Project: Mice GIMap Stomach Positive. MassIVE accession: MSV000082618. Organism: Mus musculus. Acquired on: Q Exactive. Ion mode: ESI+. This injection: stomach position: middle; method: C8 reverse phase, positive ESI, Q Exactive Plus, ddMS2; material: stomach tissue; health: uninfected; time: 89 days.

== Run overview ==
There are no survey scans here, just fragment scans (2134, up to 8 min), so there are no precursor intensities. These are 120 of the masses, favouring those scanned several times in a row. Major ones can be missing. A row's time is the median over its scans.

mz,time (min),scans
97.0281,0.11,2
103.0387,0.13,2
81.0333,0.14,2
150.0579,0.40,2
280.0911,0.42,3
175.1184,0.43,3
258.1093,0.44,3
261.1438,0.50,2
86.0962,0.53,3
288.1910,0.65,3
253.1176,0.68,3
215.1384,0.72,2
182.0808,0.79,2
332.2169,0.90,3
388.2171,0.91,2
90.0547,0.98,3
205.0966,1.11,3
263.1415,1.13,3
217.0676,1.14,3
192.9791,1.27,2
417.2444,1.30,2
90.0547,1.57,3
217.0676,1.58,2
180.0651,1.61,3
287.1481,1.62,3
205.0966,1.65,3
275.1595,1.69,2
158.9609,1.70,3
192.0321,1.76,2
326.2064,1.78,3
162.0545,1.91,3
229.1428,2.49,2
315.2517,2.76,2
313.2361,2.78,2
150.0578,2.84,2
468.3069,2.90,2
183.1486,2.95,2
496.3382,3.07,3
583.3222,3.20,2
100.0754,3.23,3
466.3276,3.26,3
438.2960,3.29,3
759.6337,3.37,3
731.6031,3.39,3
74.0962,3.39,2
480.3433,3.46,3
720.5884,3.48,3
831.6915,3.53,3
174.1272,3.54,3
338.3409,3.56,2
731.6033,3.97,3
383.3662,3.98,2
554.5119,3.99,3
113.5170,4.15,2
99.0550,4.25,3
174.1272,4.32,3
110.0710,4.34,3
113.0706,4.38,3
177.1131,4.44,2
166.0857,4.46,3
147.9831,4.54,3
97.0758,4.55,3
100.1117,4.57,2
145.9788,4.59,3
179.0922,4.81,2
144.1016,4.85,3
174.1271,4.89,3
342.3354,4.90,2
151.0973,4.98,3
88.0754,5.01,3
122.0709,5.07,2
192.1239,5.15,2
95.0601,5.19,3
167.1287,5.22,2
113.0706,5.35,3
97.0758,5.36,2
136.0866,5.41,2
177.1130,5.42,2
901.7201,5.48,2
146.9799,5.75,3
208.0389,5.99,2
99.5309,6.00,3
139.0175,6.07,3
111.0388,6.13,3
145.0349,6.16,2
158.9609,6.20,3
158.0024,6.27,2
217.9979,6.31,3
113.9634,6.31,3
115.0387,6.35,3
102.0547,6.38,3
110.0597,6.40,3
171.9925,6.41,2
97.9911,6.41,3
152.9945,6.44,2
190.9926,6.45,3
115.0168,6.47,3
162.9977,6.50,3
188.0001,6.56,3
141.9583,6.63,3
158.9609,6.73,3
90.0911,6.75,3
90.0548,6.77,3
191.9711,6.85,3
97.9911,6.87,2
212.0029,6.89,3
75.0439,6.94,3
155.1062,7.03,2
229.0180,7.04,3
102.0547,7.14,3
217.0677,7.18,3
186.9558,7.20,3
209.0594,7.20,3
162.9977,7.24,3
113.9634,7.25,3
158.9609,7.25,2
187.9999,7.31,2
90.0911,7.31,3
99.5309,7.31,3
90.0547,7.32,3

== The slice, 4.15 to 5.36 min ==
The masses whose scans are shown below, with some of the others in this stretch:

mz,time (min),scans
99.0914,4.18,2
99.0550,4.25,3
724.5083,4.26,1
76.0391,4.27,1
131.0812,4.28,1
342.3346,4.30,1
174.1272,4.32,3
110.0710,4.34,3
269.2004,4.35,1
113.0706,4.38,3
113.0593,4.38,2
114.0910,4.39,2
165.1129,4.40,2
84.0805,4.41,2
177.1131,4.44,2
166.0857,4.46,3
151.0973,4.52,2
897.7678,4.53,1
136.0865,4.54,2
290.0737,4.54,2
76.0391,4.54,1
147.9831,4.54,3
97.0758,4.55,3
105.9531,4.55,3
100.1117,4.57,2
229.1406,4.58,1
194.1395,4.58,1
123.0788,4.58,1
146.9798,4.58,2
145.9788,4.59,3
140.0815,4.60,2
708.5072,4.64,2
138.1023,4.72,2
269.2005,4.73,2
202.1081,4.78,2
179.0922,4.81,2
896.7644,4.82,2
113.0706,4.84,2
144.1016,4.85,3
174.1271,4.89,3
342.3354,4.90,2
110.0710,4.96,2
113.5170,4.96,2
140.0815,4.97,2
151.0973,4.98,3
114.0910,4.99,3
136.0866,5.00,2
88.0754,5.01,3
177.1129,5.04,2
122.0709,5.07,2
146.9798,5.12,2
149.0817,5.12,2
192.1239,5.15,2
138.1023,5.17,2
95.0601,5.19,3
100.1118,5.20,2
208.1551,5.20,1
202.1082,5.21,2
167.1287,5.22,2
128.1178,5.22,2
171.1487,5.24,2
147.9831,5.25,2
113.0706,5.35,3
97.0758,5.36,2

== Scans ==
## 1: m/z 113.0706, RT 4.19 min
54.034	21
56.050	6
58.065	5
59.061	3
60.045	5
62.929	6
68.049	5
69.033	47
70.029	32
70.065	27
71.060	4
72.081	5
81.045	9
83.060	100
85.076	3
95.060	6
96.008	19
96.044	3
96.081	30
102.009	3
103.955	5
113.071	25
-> Likely formula C5H8N2O ([M+H]+, ion C5H9N2O+).
Candidates for C5H8N2O [M+H]+, with the chance of each: 0.13 2H-pyrimidin-1-ylmethanol, OCN1C=CC=NC1 | 0.87 other
Peaks: 54.034 = C3H4N+ | 56.050 = C3H6N+ | 58.065 = C3H8N+ | 60.045 = C2H6NO+ | 68.049 = C4H6N+ | 69.033 = C4H5O+ | 70.029 = C3H4NO+ | 70.065 = C4H8N+ | 81.045 = C4H5N2+ | 83.060 = C4H7N2+ | 95.060 = C5H7N2+ | 113.071 = precursor

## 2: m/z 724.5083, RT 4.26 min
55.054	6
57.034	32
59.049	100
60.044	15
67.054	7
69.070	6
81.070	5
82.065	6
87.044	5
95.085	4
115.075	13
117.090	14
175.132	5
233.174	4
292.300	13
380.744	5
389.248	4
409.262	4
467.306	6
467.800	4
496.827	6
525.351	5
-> Tentative formulas, best first: C39H70N3O9+, score 0.12. Small ions: 117.090 C6H13O2+, 115.075 C6H11O2+, 82.065 C5H8N+, 69.070 C5H9+, 67.054 C5H7+, 60.044 C2H6NO+, 59.049 C3H7O+, 57.034 C3H5O+, 55.054 C4H7+.

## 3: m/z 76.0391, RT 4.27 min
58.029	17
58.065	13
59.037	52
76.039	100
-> Likely formula C2H5NO2 ([M+H]+, ion C2H6NO2+).
Candidates for C2H5NO2 [M+H]+, with the chance of each: 0.22 aci-nitroethane, CC=[N+]([O-])O | 0.11 Acetohydroxamic acid, CC(=O)NO | 0.04 N-hydroxy-N-methylformamide, CN(O)C=O | 0.03 N-methoxymethanimine oxide, C=[N+]([O-])OC | 0.60 other
Peaks: 58.029 = C2H4NO+ | 76.039 = precursor

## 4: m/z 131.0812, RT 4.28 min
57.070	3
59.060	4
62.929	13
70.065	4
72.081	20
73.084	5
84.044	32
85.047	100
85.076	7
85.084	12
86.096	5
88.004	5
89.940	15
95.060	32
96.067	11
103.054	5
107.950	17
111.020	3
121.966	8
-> Ion formula probably C5H11N2O2+.

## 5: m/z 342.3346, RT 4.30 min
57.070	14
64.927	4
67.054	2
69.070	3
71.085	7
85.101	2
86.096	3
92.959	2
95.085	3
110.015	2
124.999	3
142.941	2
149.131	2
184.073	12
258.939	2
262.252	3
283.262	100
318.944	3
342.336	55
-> Tentatively hexadecanoylcholine, CCCCCCCCCCCCCCCC(=O)OCC[N+](C)(C)C or a related isomer (C21H44NO2, [M]+). Likely class: Organonitrogen compounds.
Peaks: 57.070 = C4H9+ | 71.085 = C5H11+ | 283.262 = C18H35O2+ | 342.336 = precursor

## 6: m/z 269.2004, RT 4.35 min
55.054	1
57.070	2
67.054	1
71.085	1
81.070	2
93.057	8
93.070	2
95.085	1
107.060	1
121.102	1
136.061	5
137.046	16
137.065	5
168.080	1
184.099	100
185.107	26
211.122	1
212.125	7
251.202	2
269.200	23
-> [M+H]+ of C18H24N2, probably 6PPD, CC(C)CC(C)Nc1ccc(Nc2ccccc2)cc1. Likely class: Organonitrogen compounds.
Candidates for C18H24N2 [M+H]+, with the chance of each: 0.84 6PPD, CC(C)CC(C)Nc1ccc(Nc2ccccc2)cc1 | 0.16 other
Peaks: 184.099 = C12H12N2+• | 185.107 = C12H13N2+ | 269.200 = precursor

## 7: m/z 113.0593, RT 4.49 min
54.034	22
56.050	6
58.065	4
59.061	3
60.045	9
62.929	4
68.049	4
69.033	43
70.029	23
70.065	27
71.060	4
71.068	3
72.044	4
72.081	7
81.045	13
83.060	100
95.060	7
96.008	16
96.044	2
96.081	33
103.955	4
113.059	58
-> Small ions: 83.060 C4H7N2+, 81.045 C4H5N2+, 70.029 C3H4NO+, 69.033 C4H5O+, 56.050 C3H6N+, 54.034 C3H4N+.

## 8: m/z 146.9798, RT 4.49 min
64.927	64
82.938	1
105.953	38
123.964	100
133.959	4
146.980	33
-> Reads as inorganic or metal-containing ion.

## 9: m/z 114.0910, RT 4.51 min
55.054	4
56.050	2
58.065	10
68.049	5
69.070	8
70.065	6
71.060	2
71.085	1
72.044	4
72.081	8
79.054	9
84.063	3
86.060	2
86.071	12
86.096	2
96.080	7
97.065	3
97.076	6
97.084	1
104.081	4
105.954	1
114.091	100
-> The ion is C6H12NO+.
Candidates for C6H11NO [M+H]+, with the chance of each: 0.31 Caprolactam, OC1=NCCCCC1 | 0.08 3-iminohexan-2-one, CCCC(=N)C(C)=O | 0.04 2-hydroxyhexanenitrile, CCCCC(O)C#N | 0.57 other
Peaks: 55.054 = C4H7+ | 56.050 = C3H6N+ | 58.065 = C3H8N+ | 68.049 = C4H6N+ | 69.070 = C5H9+ | 70.065 = C4H8N+ | 71.085 = C5H11+ | 72.044 = C3H6NO+ | 72.081 = C4H10N+ | 79.054 = C6H7+ | 86.060 = C4H8NO+ | 86.096 = C5H12N+ | 96.080 = C6H10N+ | 97.065 = C6H9O+ | 114.091 = precursor

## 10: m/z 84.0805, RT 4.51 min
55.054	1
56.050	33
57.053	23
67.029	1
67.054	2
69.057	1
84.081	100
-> Likely formula C5H9N ([M+H]+, ion C5H10N+).
Peaks: 55.054 = C4H7+ | 56.050 = C3H6N+ | 67.054 = C5H7+ | 84.081 = precursor

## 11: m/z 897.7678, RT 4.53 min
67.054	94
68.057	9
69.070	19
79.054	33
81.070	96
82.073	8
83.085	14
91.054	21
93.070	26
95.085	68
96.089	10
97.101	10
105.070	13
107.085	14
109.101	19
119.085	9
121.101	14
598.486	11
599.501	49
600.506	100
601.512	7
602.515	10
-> The ion is C57H102NO6+. Likely class: Glycerolipids. What was isolated is the M+1 isotope of that ion.

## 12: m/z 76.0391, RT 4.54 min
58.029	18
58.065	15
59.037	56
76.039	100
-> Likely formula C2H5NO2 ([M+H]+, ion C2H6NO2+).
Candidates for C2H5NO2 [M+H]+, with the chance of each: 0.22 aci-nitroethane, CC=[N+]([O-])O | 0.11 Acetohydroxamic acid, CC(=O)NO | 0.04 N-hydroxy-N-methylformamide, CN(O)C=O | 0.03 N-methoxymethanimine oxide, C=[N+]([O-])OC | 0.60 other
Peaks: 58.029 = C2H4NO+ | 76.039 = precursor

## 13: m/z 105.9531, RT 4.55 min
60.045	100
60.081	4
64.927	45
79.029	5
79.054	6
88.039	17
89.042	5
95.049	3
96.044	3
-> No annotation.

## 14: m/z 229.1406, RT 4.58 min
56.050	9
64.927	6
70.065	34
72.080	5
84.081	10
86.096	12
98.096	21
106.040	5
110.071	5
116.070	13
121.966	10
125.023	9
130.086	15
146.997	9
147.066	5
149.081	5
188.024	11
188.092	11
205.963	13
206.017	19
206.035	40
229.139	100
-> Small ions: 149.081 C7H9N4+, 110.071 C5H8N3+, 106.040 C5H4N3+, 98.096 C6H12N+, 86.096 C5H12N+, 84.081 C5H10N+, 72.080 C4H10N+, 70.065 C4H8N+, 56.050 C3H6N+. Commonly read as 86.096 (leucine or isoleucine immonium), 84.081 (lysine or pipecolate immonium), 70.065 (proline immonium), though other structures fit.

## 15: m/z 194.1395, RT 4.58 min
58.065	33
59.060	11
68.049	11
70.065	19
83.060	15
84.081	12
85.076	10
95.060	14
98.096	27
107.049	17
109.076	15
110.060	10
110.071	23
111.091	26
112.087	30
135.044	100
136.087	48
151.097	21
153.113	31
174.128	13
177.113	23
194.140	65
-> Ion formula probably C9H16N5+.
Peaks: 58.065 = C3H8N+ | 59.060 = C2H7N2+ | 68.049 = C4H6N+ | 70.065 = C4H8N+ | 83.060 = C4H7N2+ | 84.081 = C5H10N+ | 85.076 = C4H9N2+ | 95.060 = C5H7N2+ | 98.096 = C6H12N+ | 109.076 = C6H9N2+ | 110.071 = C5H8N3+ | 111.091 = C6H11N2+ | 112.087 = C5H10N3+ | 136.087 = C7H10N3+ | 151.097 = C7H11N4+ | 153.113 = C7H13N4+ | 194.140 = precursor

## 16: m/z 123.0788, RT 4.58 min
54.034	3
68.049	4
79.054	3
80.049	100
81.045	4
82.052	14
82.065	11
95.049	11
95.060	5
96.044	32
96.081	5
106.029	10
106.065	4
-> Small ions: 95.049 C6H7O+, 82.065 C5H8N+, 80.049 C5H6N+.

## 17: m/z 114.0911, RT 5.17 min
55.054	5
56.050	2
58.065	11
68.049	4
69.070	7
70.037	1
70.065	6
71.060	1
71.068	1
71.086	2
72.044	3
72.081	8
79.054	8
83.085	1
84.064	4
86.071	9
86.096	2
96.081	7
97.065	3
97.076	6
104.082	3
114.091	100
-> The ion is C6H12NO+.
Candidates for C6H11NO [M+H]+, with the chance of each: 0.31 Caprolactam, OC1=NCCCCC1 | 0.08 3-iminohexan-2-one, CCCC(=N)C(C)=O | 0.04 2-hydroxyhexanenitrile, CCCCC(O)C#N | 0.57 other
Peaks: 55.054 = C4H7+ | 56.050 = C3H6N+ | 58.065 = C3H8N+ | 68.049 = C4H6N+ | 69.070 = C5H9+ | 70.065 = C4H8N+ | 71.086 = C5H11+ | 72.044 = C3H6NO+ | 72.081 = C4H10N+ | 79.054 = C6H7+ | 86.096 = C5H12N+ | 96.081 = C6H10N+ | 97.065 = C6H9O+ | 114.091 = precursor

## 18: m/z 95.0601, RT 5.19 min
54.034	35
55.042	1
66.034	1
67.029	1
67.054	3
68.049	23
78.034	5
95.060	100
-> The ion is C5H7N2+. Likely class: Organonitrogen compounds.
Peaks: 54.034 = C3H4N+ | 68.049 = C4H6N+ | 78.034 = C5H4N+ | 95.060 = precursor

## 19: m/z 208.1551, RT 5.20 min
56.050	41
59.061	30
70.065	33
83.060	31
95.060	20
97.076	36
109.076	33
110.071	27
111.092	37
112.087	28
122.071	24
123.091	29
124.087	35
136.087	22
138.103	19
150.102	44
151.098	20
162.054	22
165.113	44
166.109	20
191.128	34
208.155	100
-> The ion is C10H18N5+.
Peaks: 56.050 = C3H6N+ | 59.061 = C2H7N2+ | 70.065 = C4H8N+ | 83.060 = C4H7N2+ | 95.060 = C5H7N2+ | 97.076 = C5H9N2+ | 109.076 = C6H9N2+ | 110.071 = C5H8N3+ | 111.092 = C6H11N2+ | 112.087 = C5H10N3+ | 122.071 = C6H8N3+ | 123.091 = C7H11N2+ | 124.087 = C6H10N3+ | 136.087 = C7H10N3+ | 138.103 = C7H12N3+ | 150.102 = C8H12N3+ | 151.098 = C7H11N4+ | 165.113 = C8H13N4+ | 166.109 = C7H12N5+ | 191.128 = C10H15N4+ | 208.155 = precursor

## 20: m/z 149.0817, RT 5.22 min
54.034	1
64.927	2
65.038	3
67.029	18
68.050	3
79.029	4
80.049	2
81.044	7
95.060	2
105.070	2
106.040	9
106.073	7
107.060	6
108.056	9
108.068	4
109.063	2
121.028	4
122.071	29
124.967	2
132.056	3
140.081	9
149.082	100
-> The ion is C7H9N4+.
Peaks: 65.038 = C5H5+ | 67.029 = C3H3N2+ | 68.050 = C4H6N+ | 79.029 = C4H3N2+ | 80.049 = C5H6N+ | 81.044 = C4H5N2+ | 95.060 = C5H7N2+ | 106.040 = C5H4N3+ | 107.060 = C6H7N2+ | 108.056 = C5H6N3+ | 108.068 = C6H8N2+• | 122.071 = C6H8N3+ | 132.056 = C7H6N3+ | 149.082 = precursor

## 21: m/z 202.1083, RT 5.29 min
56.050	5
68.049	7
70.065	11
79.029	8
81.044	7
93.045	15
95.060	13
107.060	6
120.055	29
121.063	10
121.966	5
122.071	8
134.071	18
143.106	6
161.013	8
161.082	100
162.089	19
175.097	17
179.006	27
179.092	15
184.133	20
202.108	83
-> The ion is C10H12N5+.
Peaks: 56.050 = C3H6N+ | 68.049 = C4H6N+ | 70.065 = C4H8N+ | 79.029 = C4H3N2+ | 81.044 = C4H5N2+ | 93.045 = C5H5N2+ | 95.060 = C5H7N2+ | 107.060 = C6H7N2+ | 120.055 = C6H6N3+ | 122.071 = C6H8N3+ | 134.071 = C7H8N3+ | 161.082 = C8H9N4+ | 162.089 = C8H10N4+• | 175.097 = C9H11N4+ | 202.108 = precursor

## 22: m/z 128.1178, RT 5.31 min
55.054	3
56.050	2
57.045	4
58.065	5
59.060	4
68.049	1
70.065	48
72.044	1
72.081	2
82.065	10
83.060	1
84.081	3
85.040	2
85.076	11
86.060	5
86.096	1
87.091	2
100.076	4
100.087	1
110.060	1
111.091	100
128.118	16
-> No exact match. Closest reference: 1-Methylhistamine, Cn1cnc(CCN)c1 ([M+H]+ 126.1026), shifted by +2.0157 (+H2). Likely C6H13N3, observed as [M+H]+. The scaffold is a hypothesis.
Peaks: 55.054 = C4H7+ | 56.050 = C3H6N+ | 58.065 = C3H8N+ | 68.049 = C4H6N+ | 70.065 = C4H8N+ | 82.065 = C5H8N+ | 83.060 = C4H7N2+ | 84.081 = C5H10N+ | 111.091 = C6H11N2+ | 128.118 = precursor

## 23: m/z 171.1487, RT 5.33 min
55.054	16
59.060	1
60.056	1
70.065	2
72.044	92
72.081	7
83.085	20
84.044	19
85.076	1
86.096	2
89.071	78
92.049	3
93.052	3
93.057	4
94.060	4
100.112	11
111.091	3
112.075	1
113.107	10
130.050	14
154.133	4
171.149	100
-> Likely formula C9H18N2O ([M+H]+, ion C9H19N2O+).
Candidates for C9H18N2O [M+H]+, with the chance of each: 0.27 3-Cyclohexyl-1,1-dimethylurea, CN(C)C(=O)NC1CCCCC1 | 0.73 other
Peaks: 55.054 = C4H7+ | 72.044 = C3H6NO+ | 72.081 = C4H10N+ | 83.085 = C6H11+ | 84.044 = C4H6NO+ | 89.071 = C3H9N2O+ | 100.112 = C6H14N+ | 113.107 = C6H13N2+ | 171.149 = precursor

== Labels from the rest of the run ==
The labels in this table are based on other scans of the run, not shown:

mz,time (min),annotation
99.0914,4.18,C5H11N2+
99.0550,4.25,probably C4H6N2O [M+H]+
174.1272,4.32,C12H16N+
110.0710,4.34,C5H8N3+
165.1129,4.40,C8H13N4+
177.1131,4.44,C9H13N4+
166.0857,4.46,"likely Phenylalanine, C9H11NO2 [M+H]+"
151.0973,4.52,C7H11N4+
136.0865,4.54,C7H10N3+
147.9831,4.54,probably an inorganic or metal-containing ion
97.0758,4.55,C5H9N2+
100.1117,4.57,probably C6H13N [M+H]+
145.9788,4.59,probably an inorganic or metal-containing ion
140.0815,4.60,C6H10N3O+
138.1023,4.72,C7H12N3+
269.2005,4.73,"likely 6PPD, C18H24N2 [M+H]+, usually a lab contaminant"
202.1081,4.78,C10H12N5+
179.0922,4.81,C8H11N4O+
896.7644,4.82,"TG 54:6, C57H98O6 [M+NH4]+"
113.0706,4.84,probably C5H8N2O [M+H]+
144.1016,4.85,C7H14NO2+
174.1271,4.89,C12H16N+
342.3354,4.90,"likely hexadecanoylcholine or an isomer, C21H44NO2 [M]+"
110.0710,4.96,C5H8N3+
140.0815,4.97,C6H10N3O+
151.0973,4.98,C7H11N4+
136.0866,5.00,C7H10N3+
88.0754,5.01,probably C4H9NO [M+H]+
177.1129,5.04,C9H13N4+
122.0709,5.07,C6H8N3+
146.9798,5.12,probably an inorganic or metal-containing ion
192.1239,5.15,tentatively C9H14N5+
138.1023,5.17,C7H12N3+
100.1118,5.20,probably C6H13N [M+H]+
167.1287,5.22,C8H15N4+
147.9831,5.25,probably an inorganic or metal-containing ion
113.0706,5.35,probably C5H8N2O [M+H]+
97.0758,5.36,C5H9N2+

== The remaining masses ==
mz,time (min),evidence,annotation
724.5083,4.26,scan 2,unassigned
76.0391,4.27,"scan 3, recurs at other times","probably C2H5NO2 [M+H]+ (perhaps background, or a peak's tail)"
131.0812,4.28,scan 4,tentatively C5H11N2O2+
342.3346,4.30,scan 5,"tentatively hexadecanoylcholine or an isomer, C21H44NO2 [M]+"
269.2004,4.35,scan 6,"likely 6PPD, C18H24N2 [M+H]+, usually a lab contaminant"
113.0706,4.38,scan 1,probably C5H8N2O [M+H]+
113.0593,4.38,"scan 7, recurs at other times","unassigned (perhaps background, or a peak's tail)"
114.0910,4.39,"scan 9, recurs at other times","C6H12NO+ (perhaps background, or a peak's tail)"
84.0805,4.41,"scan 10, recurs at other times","probably C5H9N [M+H]+ (perhaps background, or a peak's tail)"
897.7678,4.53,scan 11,perhaps an isotope peak of C57H102NO6+
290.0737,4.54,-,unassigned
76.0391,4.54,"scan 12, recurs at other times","probably C2H5NO2 [M+H]+ (perhaps background, or a peak's tail)"
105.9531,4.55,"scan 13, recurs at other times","unassigned (perhaps background, or a peak's tail)"
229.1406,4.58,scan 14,unassigned
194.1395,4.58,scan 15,tentatively C9H16N5+
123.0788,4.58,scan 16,unassigned
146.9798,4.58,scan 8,probably an inorganic or metal-containing ion
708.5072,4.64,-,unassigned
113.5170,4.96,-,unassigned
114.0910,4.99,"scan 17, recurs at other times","C6H12NO+ (perhaps background, or a peak's tail)"
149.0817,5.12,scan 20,C7H9N4+
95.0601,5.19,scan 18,C5H7N2+
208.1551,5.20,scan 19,C10H18N5+
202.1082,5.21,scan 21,C10H12N5+
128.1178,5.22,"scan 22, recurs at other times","probably C6H13N3 [M+H]+ (perhaps background, or a peak's tail)"
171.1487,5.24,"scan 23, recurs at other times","probably C9H18N2O [M+H]+ (perhaps background, or a peak's tail)"